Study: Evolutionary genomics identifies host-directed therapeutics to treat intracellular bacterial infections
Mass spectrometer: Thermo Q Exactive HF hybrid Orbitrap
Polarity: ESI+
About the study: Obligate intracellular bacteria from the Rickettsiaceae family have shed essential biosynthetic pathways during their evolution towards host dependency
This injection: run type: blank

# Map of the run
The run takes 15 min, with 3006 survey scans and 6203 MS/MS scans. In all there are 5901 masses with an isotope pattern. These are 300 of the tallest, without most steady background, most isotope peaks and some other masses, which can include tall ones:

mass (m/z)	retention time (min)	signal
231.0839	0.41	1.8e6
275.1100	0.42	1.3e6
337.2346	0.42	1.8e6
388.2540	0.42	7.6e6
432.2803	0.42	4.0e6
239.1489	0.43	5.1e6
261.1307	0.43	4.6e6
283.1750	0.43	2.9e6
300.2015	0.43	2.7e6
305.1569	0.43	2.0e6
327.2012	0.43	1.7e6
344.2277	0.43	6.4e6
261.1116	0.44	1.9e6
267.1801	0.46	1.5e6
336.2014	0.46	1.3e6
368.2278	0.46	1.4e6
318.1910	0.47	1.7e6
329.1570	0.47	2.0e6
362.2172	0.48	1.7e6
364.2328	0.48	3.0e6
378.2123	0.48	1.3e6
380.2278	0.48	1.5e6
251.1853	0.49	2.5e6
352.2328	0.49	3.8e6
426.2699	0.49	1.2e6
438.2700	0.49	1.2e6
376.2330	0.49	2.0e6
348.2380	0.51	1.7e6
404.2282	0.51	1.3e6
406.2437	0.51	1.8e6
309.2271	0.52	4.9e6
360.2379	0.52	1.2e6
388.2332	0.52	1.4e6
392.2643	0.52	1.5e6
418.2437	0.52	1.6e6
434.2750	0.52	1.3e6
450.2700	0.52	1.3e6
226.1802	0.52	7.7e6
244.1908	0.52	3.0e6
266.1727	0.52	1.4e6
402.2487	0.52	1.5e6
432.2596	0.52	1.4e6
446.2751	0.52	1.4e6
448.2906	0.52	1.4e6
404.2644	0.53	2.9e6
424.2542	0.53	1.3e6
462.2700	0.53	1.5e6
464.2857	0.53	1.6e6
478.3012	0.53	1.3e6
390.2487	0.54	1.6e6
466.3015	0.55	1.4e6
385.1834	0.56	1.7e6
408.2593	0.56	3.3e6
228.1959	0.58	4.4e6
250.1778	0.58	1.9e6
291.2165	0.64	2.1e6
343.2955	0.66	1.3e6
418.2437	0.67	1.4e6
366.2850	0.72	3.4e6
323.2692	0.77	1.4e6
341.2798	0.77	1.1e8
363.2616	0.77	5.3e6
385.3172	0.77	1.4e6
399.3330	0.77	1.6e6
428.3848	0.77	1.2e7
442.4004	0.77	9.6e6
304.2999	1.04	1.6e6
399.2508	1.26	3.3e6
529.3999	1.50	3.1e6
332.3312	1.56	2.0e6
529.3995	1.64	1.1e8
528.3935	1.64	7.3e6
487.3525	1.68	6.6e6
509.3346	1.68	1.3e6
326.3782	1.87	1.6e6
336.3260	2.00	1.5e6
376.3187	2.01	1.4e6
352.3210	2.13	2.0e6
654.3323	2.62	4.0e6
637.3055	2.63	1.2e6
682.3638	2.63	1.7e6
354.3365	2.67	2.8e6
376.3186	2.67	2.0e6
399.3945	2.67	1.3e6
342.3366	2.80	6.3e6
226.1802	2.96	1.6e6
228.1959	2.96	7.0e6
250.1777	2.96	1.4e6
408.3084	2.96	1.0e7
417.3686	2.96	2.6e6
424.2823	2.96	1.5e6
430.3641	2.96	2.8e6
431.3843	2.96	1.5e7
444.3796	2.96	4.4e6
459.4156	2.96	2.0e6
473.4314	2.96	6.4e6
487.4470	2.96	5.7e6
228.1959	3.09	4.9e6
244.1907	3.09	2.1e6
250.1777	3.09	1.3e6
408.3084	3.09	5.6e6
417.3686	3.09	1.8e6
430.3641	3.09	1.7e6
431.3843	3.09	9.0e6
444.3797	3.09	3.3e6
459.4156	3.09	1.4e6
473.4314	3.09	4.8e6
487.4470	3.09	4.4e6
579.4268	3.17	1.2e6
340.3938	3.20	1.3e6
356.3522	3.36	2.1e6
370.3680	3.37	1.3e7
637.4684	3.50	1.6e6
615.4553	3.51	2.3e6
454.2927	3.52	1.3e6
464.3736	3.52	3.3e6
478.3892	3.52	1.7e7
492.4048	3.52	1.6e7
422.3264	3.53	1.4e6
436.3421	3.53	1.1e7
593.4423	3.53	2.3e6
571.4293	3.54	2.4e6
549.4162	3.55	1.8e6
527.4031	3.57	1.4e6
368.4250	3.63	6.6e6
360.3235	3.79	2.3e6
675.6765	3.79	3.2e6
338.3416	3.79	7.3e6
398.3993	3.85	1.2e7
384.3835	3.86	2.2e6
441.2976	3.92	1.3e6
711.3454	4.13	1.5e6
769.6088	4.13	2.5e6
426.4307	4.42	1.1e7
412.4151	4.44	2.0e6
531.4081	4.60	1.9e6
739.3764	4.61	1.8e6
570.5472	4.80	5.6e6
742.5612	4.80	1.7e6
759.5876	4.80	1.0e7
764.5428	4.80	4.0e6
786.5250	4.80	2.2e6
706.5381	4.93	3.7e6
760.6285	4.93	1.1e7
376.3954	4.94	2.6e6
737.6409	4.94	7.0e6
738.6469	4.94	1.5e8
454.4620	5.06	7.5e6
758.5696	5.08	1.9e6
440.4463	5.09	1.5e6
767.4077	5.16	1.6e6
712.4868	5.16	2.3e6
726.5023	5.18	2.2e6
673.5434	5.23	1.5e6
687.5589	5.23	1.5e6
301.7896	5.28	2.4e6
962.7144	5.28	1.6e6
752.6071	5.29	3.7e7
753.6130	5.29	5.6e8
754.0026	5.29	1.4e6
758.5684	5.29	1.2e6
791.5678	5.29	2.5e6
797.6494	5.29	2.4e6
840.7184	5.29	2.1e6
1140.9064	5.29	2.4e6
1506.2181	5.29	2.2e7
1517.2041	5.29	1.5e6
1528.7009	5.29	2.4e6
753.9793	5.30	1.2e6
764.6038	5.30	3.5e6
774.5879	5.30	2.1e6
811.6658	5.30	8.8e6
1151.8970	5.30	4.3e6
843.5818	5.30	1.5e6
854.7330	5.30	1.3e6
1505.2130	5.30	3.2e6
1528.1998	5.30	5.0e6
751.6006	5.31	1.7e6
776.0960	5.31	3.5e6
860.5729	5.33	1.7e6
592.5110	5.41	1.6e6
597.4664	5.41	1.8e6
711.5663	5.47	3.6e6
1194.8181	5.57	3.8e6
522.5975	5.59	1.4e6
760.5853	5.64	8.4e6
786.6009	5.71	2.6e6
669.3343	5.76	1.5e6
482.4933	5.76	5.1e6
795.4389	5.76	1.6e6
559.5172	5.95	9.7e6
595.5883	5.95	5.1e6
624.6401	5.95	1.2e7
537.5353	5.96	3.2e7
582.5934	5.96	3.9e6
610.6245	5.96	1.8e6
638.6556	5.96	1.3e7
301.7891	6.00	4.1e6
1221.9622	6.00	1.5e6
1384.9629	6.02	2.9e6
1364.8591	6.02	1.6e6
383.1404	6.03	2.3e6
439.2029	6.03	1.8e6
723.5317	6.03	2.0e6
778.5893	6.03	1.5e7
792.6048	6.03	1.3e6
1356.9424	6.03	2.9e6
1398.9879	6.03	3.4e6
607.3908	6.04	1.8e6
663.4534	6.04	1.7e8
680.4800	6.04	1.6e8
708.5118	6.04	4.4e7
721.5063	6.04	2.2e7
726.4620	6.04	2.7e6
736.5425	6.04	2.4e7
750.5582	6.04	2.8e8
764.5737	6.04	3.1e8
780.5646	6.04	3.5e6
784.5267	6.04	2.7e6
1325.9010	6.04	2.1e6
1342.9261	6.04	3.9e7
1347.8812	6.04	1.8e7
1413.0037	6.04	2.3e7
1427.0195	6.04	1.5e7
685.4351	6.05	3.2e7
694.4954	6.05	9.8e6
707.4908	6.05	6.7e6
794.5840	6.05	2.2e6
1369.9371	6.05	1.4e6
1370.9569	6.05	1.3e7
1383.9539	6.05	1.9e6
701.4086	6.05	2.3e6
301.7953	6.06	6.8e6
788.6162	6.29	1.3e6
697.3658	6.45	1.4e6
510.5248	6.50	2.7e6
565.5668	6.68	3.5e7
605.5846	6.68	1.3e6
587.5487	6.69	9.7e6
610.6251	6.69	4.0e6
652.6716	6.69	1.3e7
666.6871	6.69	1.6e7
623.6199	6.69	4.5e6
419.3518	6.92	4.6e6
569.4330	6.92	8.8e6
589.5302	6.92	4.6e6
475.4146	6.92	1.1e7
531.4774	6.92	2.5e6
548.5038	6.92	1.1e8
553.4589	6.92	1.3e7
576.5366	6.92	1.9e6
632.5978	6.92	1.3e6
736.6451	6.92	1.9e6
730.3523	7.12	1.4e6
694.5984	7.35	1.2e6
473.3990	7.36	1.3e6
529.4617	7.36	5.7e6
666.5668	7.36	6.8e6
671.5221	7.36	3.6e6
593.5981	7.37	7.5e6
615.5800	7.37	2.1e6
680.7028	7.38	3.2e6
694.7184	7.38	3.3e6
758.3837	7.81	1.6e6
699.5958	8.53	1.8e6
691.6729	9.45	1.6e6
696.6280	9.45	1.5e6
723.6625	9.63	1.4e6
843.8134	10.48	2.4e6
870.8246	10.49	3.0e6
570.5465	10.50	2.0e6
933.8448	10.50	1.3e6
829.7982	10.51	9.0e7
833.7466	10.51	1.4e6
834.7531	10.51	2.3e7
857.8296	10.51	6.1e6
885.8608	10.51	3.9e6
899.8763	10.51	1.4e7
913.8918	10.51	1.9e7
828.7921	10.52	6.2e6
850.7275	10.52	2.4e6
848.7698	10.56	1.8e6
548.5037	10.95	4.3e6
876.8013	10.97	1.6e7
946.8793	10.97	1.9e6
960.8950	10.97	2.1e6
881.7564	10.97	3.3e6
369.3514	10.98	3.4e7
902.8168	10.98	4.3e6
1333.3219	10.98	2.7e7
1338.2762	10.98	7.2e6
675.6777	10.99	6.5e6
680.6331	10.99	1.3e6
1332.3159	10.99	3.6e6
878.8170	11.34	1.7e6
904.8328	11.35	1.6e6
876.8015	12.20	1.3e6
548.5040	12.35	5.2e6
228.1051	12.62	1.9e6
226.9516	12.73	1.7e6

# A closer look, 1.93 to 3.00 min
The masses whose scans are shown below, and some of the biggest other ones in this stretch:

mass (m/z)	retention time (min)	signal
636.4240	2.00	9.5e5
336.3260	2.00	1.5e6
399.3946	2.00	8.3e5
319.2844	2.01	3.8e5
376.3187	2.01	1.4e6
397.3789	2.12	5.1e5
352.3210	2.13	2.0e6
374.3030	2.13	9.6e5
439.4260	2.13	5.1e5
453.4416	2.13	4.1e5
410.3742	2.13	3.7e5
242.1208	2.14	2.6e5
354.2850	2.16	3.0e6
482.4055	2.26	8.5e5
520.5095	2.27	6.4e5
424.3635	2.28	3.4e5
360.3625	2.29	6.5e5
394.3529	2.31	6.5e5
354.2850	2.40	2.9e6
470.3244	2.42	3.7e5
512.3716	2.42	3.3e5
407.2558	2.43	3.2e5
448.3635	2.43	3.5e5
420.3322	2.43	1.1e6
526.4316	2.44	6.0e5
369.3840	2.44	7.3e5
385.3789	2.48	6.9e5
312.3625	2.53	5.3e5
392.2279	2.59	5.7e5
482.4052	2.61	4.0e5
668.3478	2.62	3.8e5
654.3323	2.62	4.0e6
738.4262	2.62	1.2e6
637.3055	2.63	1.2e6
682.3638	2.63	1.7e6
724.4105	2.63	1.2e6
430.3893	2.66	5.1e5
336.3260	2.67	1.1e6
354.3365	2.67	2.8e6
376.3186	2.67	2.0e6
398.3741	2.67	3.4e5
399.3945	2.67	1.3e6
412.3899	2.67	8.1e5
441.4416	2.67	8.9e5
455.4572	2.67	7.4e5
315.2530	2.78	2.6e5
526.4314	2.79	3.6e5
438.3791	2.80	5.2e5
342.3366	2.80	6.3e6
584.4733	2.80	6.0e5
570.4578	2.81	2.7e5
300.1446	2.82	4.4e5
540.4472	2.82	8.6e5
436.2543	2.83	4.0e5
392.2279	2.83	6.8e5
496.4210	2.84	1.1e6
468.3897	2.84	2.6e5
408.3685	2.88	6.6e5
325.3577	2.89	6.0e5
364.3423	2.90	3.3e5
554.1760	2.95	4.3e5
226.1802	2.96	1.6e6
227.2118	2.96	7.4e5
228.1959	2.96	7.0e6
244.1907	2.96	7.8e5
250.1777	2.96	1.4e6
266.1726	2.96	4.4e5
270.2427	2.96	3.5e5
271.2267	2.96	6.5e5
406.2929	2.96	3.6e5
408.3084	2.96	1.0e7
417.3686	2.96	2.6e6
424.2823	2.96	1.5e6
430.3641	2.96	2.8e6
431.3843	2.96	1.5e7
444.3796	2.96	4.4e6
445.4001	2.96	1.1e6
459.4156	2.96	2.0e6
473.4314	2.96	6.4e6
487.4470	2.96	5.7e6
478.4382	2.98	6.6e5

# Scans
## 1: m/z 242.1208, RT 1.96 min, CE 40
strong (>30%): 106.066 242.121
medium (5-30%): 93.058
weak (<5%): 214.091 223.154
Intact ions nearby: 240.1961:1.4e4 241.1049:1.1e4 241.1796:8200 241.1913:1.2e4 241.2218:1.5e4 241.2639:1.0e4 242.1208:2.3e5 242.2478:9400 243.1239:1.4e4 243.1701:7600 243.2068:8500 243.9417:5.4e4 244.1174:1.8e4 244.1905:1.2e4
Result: Ion C12H20NO2S+, likely [M+H]+ of C12H19NO2S; structure open. Likely class: Benzene and substituted derivatives. A better scan would help confirm this.
Peaks: 242.121 precursor | 214.091 C10H16NO2S+ (loss of C2H4) | 106.066 C7H8N+ (loss of C5H12O2S)

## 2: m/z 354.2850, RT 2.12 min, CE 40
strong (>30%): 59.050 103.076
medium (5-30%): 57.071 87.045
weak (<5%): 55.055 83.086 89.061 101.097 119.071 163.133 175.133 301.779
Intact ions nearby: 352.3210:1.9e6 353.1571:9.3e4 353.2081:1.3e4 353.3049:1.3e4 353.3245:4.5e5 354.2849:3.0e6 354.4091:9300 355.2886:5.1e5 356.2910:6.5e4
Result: Ion C17H40NO6+, likely [M+NH4]+ of C17H36O6; structure open. Likely class: Organooxygen compounds.
Peaks: 175.133 C9H19O3+ | 103.076 C5H11O2+ | 87.045 C4H7O2+ | 59.050 C3H7O+ | 57.071 C4H9+
Candidates for C17H36O6 [M+NH4]+, with the chance of each: CCCCOCCOCCOCOCCOCCOCCCC (38%) | not listed (62%)

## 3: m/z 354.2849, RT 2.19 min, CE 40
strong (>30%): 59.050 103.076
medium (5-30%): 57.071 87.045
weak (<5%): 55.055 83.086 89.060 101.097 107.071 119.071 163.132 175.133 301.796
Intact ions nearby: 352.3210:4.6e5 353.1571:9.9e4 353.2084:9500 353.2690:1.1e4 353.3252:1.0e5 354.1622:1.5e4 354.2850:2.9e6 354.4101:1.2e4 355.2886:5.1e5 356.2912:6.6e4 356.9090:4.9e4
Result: Ion C17H40NO6+, likely [M+NH4]+ of C17H36O6; structure open. Likely class: Organooxygen compounds.
Peaks: 103.076 C5H11O2+ | 87.045 C4H7O2+ | 59.050 C3H7O+ | 57.071 C4H9+
Candidates for C17H36O6 [M+NH4]+, with the chance of each: CCCCOCCOCCOCOCCOCCOCCCC (38%) | not listed (62%)

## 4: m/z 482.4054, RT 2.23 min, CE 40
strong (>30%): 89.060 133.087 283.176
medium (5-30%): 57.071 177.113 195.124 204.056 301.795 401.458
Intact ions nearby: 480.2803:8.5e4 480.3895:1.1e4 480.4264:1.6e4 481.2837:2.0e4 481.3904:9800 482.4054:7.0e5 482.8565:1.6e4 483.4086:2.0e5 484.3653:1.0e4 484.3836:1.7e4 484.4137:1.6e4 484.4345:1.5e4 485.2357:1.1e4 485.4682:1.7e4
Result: Ion C25H56NO7+, likely [M+NH4]+ of C25H52O7; structure open. Likely class: Organooxygen compounds.
Peaks: 195.124 C8H19O5+ | 57.071 C4H9+
Candidates for C25H52O7 [M+NH4]+, with the chance of each: CCCCCCCCCCCCCOCCOCCOCCOCCOCCOCCO (28%) | CCCCCCCCCCCC(C)OCCOCCOCCOCCOCCOCCO (in silico) (6%) | not listed (66%)

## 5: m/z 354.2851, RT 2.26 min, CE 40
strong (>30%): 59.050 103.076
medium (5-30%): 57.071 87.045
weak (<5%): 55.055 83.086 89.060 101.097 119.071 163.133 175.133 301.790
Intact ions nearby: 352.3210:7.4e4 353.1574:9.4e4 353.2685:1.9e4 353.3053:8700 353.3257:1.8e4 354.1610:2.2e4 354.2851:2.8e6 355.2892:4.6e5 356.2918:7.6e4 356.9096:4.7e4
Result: Ion C17H40NO6+, likely [M+NH4]+ of C17H36O6; structure open. Likely class: Organooxygen compounds.
Peaks: 103.076 C5H11O2+ | 87.045 C4H7O2+ | 59.050 C3H7O+ | 57.071 C4H9+
Candidates for C17H36O6 [M+NH4]+, with the chance of each: CCCCOCCOCCOCOCCOCCOCCCC (38%) | not listed (62%)

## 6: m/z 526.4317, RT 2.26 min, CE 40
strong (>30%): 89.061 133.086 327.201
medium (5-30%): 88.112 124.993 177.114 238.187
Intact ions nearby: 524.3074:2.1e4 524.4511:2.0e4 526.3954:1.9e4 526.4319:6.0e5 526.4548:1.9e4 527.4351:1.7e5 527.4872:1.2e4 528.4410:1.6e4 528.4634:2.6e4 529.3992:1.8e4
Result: Ion C27H60NO8+, likely [M+NH4]+ of C27H56O8; structure open. Likely class: Organooxygen compounds.
Candidates for C27H56O8 [M+NH4]+, with the chance of each: CCCCCCCCCCCCCOCCOCCOCCOCCOCCOCCOCCO (19%) | CCCCCCCCCCCC(C)OCCOCCOCCOCCOCCOCCOCCO (in silico) (10%) | not listed (71%)

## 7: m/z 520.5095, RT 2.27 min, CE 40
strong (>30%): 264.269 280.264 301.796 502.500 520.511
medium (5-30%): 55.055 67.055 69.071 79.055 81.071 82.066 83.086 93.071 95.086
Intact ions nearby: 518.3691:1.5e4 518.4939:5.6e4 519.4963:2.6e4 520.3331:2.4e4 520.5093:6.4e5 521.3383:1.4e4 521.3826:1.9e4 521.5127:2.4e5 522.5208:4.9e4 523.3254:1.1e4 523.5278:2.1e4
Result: ceramide; Cer 18:1;O2/16:0; C34H67NO3; [M+H-H2O]+.
Peaks: 520.511 precursor | 502.500 C34H64NO+ (loss of H2O) | 280.264 C18H34NO+ | 95.086 C7H11+ | 93.071 C7H9+ | 83.086 C6H11+ | 82.066 C5H8N+ | 81.071 C6H9+ | 79.055 C6H7+ | 69.071 C5H9+ | 67.055 C5H7+ | 55.055 C4H7+

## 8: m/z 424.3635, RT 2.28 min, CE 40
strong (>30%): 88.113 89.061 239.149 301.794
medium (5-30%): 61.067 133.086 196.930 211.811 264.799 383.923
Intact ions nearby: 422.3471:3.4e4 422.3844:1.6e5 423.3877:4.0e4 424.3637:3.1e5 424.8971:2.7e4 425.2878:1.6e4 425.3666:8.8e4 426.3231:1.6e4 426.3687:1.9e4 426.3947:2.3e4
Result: Ion formula C22H50NO6+; adduct and structure open. Likely class: Organooxygen compounds.
Peaks: 239.149 C10H23O6+ (loss of C12H27N)

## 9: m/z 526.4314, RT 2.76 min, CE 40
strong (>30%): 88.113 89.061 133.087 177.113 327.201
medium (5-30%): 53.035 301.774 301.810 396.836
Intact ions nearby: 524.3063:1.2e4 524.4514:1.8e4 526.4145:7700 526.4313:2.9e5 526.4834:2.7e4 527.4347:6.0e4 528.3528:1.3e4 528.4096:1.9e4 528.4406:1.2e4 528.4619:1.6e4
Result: Ion formula C27H60NO8+; adduct and structure open. Likely class: Organooxygen compounds.

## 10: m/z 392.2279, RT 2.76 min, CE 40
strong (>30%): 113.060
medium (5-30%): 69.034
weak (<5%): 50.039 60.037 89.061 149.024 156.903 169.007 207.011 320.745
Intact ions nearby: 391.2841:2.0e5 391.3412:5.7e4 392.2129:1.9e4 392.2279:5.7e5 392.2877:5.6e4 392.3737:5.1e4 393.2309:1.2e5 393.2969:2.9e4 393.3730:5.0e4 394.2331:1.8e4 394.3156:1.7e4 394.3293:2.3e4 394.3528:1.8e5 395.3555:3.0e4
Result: Tentatively C=C(C)C(=O)OCCOCCOCCOCCOCCOC(=O)C(=C)C or a related isomer (C18H30O8, [M+NH4]+).
Peaks: 149.024 C8H5O3+ | 113.060 C6H9O2+ | 69.034 C4H5O+
Candidates for C18H30O8 [M+NH4]+, with the chance of each: C=C(C)C(=O)OCCOCCOCCOCCOCCOC(=O)C(=C)C (37%) | not listed (63%)

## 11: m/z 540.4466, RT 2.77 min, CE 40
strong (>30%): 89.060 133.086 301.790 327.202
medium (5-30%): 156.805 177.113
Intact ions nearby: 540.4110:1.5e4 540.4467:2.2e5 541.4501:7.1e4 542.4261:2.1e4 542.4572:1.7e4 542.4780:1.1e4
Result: Tentatively CCCCCCCCCCCCCCOCCOCCOCCOCCOCCOCCOCCO or a related isomer (C28H58O8, [M+NH4]+). Likely class: Organooxygen compounds.

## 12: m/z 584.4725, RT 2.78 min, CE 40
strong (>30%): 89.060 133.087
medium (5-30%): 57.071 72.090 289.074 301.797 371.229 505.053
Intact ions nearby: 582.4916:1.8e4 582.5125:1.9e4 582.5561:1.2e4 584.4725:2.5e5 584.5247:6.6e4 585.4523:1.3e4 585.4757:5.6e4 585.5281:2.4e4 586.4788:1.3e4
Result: Tentatively CCCCCCCCCCCCCCOCCOCCOCCOCCOCCOCCOCCOCCO or a related isomer (C30H62O9, [M+NH4]+). Likely class: Organooxygen compounds.
Peaks: 371.229 C16H35O9+ | 133.087 C6H13O3+ | 89.060 C4H9O2+ | 57.071 C4H9+

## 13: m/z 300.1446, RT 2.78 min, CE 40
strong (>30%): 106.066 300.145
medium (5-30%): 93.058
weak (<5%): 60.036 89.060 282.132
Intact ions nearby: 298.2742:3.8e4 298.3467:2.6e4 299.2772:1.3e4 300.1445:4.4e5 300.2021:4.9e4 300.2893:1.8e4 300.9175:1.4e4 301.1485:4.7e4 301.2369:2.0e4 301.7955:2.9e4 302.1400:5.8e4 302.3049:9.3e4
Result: Ranked ion formulas (unconfirmed): C14H22NO6+, score 0.87. If right, neutral C14H21NO6, [M+H]+. If C14H22NO6+: peaks explained: 106.066 C7H8N+, 89.060 C4H9O2+. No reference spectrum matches.

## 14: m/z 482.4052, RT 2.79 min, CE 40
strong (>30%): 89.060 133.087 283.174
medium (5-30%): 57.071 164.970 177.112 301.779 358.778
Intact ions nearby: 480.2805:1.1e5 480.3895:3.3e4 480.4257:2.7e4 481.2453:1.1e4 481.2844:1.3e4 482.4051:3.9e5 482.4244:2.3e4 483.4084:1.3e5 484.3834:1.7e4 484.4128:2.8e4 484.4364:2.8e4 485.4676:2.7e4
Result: Ion C25H56NO7+, likely [M+NH4]+ of C25H52O7; structure open. Likely class: Organooxygen compounds. A better scan would help confirm this.
Peaks: 57.071 C4H9+
Candidates for C25H52O7 [M+NH4]+, with the chance of each: CCCCCCCCCCCCCOCCOCCOCCOCCOCCOCCO (23%) | CCCCCCCCCCCC(C)OCCOCCOCCOCCOCCOCCO (in silico) (5%) | not listed (72%)

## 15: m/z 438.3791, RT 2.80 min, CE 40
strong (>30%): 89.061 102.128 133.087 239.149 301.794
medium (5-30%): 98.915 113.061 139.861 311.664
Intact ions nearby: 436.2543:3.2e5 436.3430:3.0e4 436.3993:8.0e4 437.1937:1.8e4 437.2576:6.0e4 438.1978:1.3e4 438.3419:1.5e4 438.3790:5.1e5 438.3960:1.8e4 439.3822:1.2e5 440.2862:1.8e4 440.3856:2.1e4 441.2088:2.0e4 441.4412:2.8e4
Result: Ion formula probably C23H52NO6+. Likely class: Organooxygen compounds.
Peaks: 113.061 C6H9O2+

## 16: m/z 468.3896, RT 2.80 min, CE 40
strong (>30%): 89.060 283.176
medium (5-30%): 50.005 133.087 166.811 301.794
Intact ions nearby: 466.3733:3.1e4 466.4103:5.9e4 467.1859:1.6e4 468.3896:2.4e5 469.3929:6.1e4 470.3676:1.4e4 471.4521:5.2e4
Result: Ion C24H54NO7+, likely [M+NH4]+ of C24H50O7; structure open. Likely class: Organooxygen compounds.
Peaks: 283.176 C12H27O7+ (loss of C12H27N)
Candidates for C24H50O7 [M+NH4]+, with the chance of each: Hexaethylene glycol monododecyl ether, CCCCCCCCCCCCOCCOCCOCCOCCOCCOCCO (14%) | CCCCCCCCCCC(C)OCCOCCOCCOCCOCCOCCO (in silico) (10%) | CC(C)CC(C)CC(CC(C)C)OCCOCCOCCOCCOCCOCCO (5%) | not listed (71%)

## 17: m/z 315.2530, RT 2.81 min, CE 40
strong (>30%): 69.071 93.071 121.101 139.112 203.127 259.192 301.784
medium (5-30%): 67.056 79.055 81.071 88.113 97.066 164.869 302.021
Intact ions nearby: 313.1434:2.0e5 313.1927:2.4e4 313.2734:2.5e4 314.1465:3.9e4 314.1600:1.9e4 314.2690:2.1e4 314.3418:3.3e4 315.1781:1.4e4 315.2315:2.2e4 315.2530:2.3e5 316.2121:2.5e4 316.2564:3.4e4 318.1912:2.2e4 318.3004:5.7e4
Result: Tentatively Dibutyl sebacate, CCCCOC(=O)CCCCCCCCC(=O)OCCCC (C18H34O4, [M+H]+). Likely class: Fatty Acyls.
Peaks: 259.192 C14H27O4+ (loss of C4H8) | 139.112 C9H15O+ (loss of C9H20O3) | 121.101 C9H13+ | 97.066 C6H9O+ | 93.071 C7H9+ | 81.071 C6H9+ | 79.055 C6H7+ | 69.071 C5H9+ | 67.056 C5H7+
Candidates for C18H34O4 [M+H]+, with the chance of each: Dibutyl sebacate, CCCCOC(=O)CCCCCCCCC(=O)OCCCC (67%) | 1-O-butyl 10-O-(2-methylpropyl) decanedioate, CCCCOC(=O)CCCCCCCCC(=O)OCC(C)C (4%) | not listed (29%)

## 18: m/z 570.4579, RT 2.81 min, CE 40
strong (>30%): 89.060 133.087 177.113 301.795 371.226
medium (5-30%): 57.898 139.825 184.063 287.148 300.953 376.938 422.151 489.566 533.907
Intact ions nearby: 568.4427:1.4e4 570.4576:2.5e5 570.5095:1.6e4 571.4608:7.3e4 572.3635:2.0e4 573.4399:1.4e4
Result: Ion formula C29H64NO9+; adduct and structure open. A better scan would help confirm this.

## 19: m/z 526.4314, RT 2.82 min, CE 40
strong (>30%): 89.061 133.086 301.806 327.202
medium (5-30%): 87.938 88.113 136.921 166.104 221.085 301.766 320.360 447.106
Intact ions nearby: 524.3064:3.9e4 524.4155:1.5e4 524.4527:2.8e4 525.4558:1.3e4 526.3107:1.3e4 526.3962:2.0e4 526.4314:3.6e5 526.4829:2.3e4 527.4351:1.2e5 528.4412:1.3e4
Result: Ion formula C27H60NO8+; adduct and structure open. A better scan would help confirm this.

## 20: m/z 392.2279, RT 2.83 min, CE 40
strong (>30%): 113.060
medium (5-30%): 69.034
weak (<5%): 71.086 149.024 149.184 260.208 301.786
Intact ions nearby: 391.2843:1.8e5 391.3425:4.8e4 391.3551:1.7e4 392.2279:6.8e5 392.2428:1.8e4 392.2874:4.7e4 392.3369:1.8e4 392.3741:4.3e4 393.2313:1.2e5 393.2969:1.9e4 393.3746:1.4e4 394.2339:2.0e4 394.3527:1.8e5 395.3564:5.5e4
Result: Tentatively C=C(C)C(=O)OCCOCCOCCOCCOCCOC(=O)C(=C)C or a related isomer (C18H30O8, [M+NH4]+).
Peaks: 149.024 C8H5O3+ | 113.060 C6H9O2+ | 69.034 C4H5O+
Candidates for C18H30O8 [M+NH4]+, with the chance of each: C=C(C)C(=O)OCCOCCOCCOCCOCCOC(=O)C(=C)C (37%) | not listed (63%)

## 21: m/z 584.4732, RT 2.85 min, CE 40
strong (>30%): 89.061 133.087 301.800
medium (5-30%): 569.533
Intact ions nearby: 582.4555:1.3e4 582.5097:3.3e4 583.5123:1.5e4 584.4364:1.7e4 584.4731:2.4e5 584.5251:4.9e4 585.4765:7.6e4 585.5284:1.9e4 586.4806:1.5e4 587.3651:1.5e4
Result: Ion C30H66NO9+, likely [M+NH4]+ of C30H62O9; structure open. Likely class: Organooxygen compounds.
Peaks: 133.087 C6H13O3+ | 89.061 C4H9O2+
Candidates for C30H62O9 [M+NH4]+, with the chance of each: CCCCCCCCCCCCCCOCCOCCOCCOCCOCCOCCOCCOCCO (35%) | CCCCCCCCCCCCOCCOCCOCCOCCOCCOCCOCCOCCOCC (6%) | not listed (59%)

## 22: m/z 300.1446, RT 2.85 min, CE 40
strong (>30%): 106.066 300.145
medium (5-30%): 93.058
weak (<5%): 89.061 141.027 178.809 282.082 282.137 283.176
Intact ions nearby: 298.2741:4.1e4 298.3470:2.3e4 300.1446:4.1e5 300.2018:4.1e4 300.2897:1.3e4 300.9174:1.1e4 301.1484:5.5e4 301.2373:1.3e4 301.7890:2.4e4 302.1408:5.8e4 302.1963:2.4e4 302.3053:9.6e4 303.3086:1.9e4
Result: Ranked ion formulas (unconfirmed): C14H22NO6+, score 0.80. If right, neutral C14H21NO6, [M+H]+. If C14H22NO6+: fragments: 106.066 C7H8N+, 89.061 C4H9O2+. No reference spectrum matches.

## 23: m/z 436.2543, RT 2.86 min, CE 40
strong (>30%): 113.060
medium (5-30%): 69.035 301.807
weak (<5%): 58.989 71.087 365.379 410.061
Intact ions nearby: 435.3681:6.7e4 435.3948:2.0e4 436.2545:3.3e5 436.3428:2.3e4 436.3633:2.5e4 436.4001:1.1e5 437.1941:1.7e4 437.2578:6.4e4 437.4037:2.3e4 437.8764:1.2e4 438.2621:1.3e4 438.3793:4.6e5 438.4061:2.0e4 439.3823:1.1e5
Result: Tentatively C=C(C)C(=O)OCCOCCOCCOCCOCCOCCOC(=O)C(=C)C (C20H34O9, [M+NH4]+). Likely class: Carboxylic acids and derivatives.
Peaks: 113.060 C6H9O2+ | 69.035 C4H5O+
Candidates for C20H34O9 [M+NH4]+, with the chance of each: C=C(C)C(=O)OCCOCCOCCOCCOCCOCCOC(=O)C(=C)C (68%) | not listed (32%)

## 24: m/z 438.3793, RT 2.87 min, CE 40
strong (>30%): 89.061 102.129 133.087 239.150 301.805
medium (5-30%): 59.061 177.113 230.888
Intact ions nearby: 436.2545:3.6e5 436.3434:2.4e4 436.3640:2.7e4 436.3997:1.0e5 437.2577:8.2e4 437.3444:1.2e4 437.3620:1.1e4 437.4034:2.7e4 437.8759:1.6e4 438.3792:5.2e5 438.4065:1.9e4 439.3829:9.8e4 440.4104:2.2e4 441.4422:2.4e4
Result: Ion formula probably C23H52NO6+. Likely class: Organooxygen compounds.
Peaks: 239.150 C10H23O6+ (loss of C13H29N)

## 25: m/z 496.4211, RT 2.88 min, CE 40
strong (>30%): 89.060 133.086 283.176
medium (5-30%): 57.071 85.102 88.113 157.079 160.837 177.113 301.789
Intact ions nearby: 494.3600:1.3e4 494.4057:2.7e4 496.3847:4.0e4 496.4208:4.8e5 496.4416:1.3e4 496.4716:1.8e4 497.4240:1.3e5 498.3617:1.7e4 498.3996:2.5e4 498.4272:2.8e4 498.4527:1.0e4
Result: Ion C26H58NO7+, likely [M+NH4]+ of C26H54O7; structure open.
Peaks: 85.102 C6H13+ | 57.071 C4H9+

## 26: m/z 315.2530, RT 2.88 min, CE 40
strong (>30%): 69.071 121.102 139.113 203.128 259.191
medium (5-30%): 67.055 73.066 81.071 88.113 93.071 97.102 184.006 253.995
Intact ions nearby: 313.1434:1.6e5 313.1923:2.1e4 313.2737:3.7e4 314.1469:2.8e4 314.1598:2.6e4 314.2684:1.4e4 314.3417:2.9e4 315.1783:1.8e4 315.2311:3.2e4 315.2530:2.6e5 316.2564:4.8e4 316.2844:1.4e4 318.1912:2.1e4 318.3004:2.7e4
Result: Tentatively Dibutyl sebacate, CCCCOC(=O)CCCCCCCCC(=O)OCCCC (C18H34O4, [M+H]+). Likely class: Fatty Acyls.
Peaks: 259.191 C14H27O4+ (loss of C4H8) | 203.128 C10H19O4+ (loss of C8H16) | 139.113 C9H15O+ (loss of C9H20O3) | 121.102 C9H13+ | 97.102 C7H13+ | 93.071 C7H9+ | 81.071 C6H9+ | 73.066 C4H9O+ | 69.071 C5H9+ | 67.055 C5H7+
Candidates for C18H34O4 [M+H]+, with the chance of each: Dibutyl sebacate, CCCCOC(=O)CCCCCCCCC(=O)OCCCC (67%) | 1-O-butyl 10-O-(2-methylpropyl) decanedioate, CCCCOC(=O)CCCCCCCCC(=O)OCC(C)C (4%) | not listed (29%)

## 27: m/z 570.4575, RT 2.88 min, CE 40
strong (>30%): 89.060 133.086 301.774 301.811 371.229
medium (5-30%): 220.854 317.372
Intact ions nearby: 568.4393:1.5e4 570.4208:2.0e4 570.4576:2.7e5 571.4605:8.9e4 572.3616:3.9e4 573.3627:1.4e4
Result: Ion formula C29H64NO9+; adduct and structure open. A better scan would help confirm this.

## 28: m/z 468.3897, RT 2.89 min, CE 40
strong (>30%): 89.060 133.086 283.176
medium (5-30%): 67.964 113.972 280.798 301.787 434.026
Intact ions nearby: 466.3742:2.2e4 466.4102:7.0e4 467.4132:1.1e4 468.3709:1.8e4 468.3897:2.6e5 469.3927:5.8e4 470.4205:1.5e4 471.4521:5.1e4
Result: Ion C24H54NO7+, likely [M+NH4]+ of C24H50O7; structure open.

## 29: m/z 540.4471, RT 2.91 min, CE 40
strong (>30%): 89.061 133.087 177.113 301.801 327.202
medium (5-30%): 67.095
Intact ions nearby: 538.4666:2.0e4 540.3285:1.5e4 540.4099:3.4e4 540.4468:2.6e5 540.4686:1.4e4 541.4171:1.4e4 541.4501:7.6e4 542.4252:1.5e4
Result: Tentatively CCCCCCCCCCCCCCOCCOCCOCCOCCOCCOCCOCCO or a related isomer (C28H58O8, [M+NH4]+). Likely class: Organooxygen compounds.

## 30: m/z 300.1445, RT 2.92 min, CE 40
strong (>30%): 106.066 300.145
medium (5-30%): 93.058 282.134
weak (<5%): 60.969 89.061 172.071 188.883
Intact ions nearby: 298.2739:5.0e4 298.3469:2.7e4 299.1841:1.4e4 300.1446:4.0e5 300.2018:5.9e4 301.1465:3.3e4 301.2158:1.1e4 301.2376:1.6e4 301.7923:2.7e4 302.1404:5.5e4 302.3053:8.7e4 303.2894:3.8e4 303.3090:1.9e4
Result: Ranked ion formulas (unconfirmed): C14H22NO6+, score 0.88. If right, neutral C14H21NO6, [M+H]+. If C14H22NO6+: fragment formulas: 106.066 C7H8N+, 89.061 C4H9O2+. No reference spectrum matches.

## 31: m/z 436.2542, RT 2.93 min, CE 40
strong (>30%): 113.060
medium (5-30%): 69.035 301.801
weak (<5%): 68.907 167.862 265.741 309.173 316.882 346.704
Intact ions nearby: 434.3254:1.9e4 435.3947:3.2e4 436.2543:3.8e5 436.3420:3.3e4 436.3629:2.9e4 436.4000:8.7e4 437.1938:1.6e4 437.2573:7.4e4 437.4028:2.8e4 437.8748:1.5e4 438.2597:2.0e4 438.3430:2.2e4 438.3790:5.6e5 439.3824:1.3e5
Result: Tentatively C=C(C)C(=O)OCCOCCOCCOCCOCCOCCOC(=O)C(=C)C (C20H34O9, [M+NH4]+). Likely class: Carboxylic acids and derivatives.
Peaks: 113.060 C6H9O2+ | 69.035 C4H5O+
Candidates for C20H34O9 [M+NH4]+, with the chance of each: C=C(C)C(=O)OCCOCCOCCOCCOCCOCCOC(=O)C(=C)C (67%) | not listed (33%)

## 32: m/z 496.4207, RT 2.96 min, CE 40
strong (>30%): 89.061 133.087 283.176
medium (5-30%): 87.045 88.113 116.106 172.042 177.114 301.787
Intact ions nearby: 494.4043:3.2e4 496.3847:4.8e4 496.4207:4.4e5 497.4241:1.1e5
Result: Ion C26H58NO7+, likely [M+NH4]+ of C26H54O7; structure open.
Peaks: 87.045 C4H7O2+

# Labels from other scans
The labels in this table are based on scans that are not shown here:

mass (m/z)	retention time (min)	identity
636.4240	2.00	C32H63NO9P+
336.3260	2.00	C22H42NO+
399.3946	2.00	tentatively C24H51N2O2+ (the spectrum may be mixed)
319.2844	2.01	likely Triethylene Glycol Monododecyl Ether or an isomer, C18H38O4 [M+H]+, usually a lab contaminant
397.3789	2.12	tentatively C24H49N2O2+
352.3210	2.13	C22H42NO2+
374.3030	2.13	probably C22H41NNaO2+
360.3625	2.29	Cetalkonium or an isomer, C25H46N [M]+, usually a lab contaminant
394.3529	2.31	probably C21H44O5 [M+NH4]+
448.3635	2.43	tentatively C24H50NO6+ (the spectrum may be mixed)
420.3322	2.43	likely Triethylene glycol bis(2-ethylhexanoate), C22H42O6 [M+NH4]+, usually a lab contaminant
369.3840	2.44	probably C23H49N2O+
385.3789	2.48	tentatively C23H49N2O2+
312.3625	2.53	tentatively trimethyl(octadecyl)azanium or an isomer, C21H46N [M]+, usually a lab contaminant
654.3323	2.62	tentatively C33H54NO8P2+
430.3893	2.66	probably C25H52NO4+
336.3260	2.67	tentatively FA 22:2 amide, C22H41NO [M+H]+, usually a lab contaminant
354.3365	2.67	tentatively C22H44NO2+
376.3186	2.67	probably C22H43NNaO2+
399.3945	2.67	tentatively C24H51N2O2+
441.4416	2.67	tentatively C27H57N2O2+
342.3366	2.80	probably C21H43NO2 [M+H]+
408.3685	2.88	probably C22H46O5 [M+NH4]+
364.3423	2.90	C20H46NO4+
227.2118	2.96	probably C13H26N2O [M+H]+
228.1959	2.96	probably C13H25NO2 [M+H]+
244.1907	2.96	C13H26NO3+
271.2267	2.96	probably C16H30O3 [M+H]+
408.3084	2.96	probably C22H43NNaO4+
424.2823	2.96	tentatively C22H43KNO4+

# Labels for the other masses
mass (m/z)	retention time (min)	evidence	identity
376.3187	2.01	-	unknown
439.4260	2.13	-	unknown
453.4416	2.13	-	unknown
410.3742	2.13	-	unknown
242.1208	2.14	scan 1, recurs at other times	probably C12H19NO2S [M+H]+ (perhaps background, or a peak's tail)
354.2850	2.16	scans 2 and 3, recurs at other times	probably C17H36O6 [M+NH4]+ (perhaps background, or a peak's tail)
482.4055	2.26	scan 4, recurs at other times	probably C25H52O7 [M+NH4]+ (perhaps background, or a peak's tail)
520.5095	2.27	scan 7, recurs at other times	Cer 18:1;O2/16:0, C34H67NO3 [M+H-H2O]+ (perhaps background, or a peak's tail)
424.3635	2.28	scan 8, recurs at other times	C22H50NO6+ (perhaps background, or a peak's tail)
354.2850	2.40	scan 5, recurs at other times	probably C17H36O6 [M+NH4]+ (perhaps background, or a peak's tail)
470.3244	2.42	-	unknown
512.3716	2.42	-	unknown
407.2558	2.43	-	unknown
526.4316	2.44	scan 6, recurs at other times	probably C27H56O8 [M+NH4]+ (perhaps background, or a peak's tail)
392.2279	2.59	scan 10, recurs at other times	tentatively C=C(C)C(=O)OCCOCCOCCOCCOCCOC(=O)C(=C)C or an isomer, C18H30O8 [M+NH4]+, usually a lab contaminant (perhaps background, or a peak's tail)
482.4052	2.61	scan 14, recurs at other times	probably C25H52O7 [M+NH4]+ (perhaps background, or a peak's tail)
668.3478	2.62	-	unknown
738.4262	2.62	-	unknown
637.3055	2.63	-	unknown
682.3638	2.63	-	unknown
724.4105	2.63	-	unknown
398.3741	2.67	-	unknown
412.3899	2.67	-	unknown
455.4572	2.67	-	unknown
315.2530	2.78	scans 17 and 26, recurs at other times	tentatively Dibutyl sebacate, C18H34O4 [M+H]+, usually a lab contaminant (perhaps background, or a peak's tail)
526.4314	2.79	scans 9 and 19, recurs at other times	C27H60NO8+ (perhaps background, or a peak's tail)
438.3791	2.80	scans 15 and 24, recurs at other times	tentatively C23H52NO6+ (perhaps background, or a peak's tail)
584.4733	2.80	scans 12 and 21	tentatively CCCCCCCCCCCCCCOCCOCCOCCOCCOCCOCCOCCOCCO or an isomer, C30H62O9 [M+NH4]+, usually a lab contaminant
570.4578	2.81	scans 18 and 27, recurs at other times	probably C29H64NO9+ (perhaps background, or a peak's tail)
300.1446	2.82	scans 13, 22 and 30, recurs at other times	unknown (perhaps background, or a peak's tail)
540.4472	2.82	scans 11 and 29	tentatively CCCCCCCCCCCCCCOCCOCCOCCOCCOCCOCCOCCO or an isomer, C28H58O8 [M+NH4]+, usually a lab contaminant
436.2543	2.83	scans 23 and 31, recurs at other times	tentatively C=C(C)C(=O)OCCOCCOCCOCCOCCOCCOC(=O)C(=C)C, C20H34O9 [M+NH4]+, usually a lab contaminant (perhaps background, or a peak's tail)
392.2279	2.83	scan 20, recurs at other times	tentatively C=C(C)C(=O)OCCOCCOCCOCCOCCOC(=O)C(=C)C or an isomer, C18H30O8 [M+NH4]+, usually a lab contaminant (perhaps background, or a peak's tail)
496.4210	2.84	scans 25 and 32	probably C26H54O7 [M+NH4]+
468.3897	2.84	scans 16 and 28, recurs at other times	probably C24H50O7 [M+NH4]+ (perhaps background, or a peak's tail)
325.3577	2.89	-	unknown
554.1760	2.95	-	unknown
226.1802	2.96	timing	probably [M+H-H2O]+ of the molecule that gives 244.1907 (C13H25NO3)
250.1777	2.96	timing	probably [M+Na]+ of the molecule that gives 228.1959 (C13H25NO2)
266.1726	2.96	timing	probably [M+Na]+ of the molecule that gives 244.1907 (C13H25NO3)
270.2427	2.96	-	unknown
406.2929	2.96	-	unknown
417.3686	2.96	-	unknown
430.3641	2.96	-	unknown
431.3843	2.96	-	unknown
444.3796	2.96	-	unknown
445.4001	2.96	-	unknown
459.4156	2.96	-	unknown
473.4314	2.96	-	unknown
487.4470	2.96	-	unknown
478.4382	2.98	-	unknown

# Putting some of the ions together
- At 2.96 min, 2 masses probably come from one molecule, C13H25NO2: 228.1959 [M+H]+ and 250.1777 [M+Na]+.
- At 2.96 min, 3 masses probably come from one molecule, C13H25NO3: 244.1907 [M+H]+, 266.1726 [M+Na]+ and 226.1802 [M+H-H2O]+.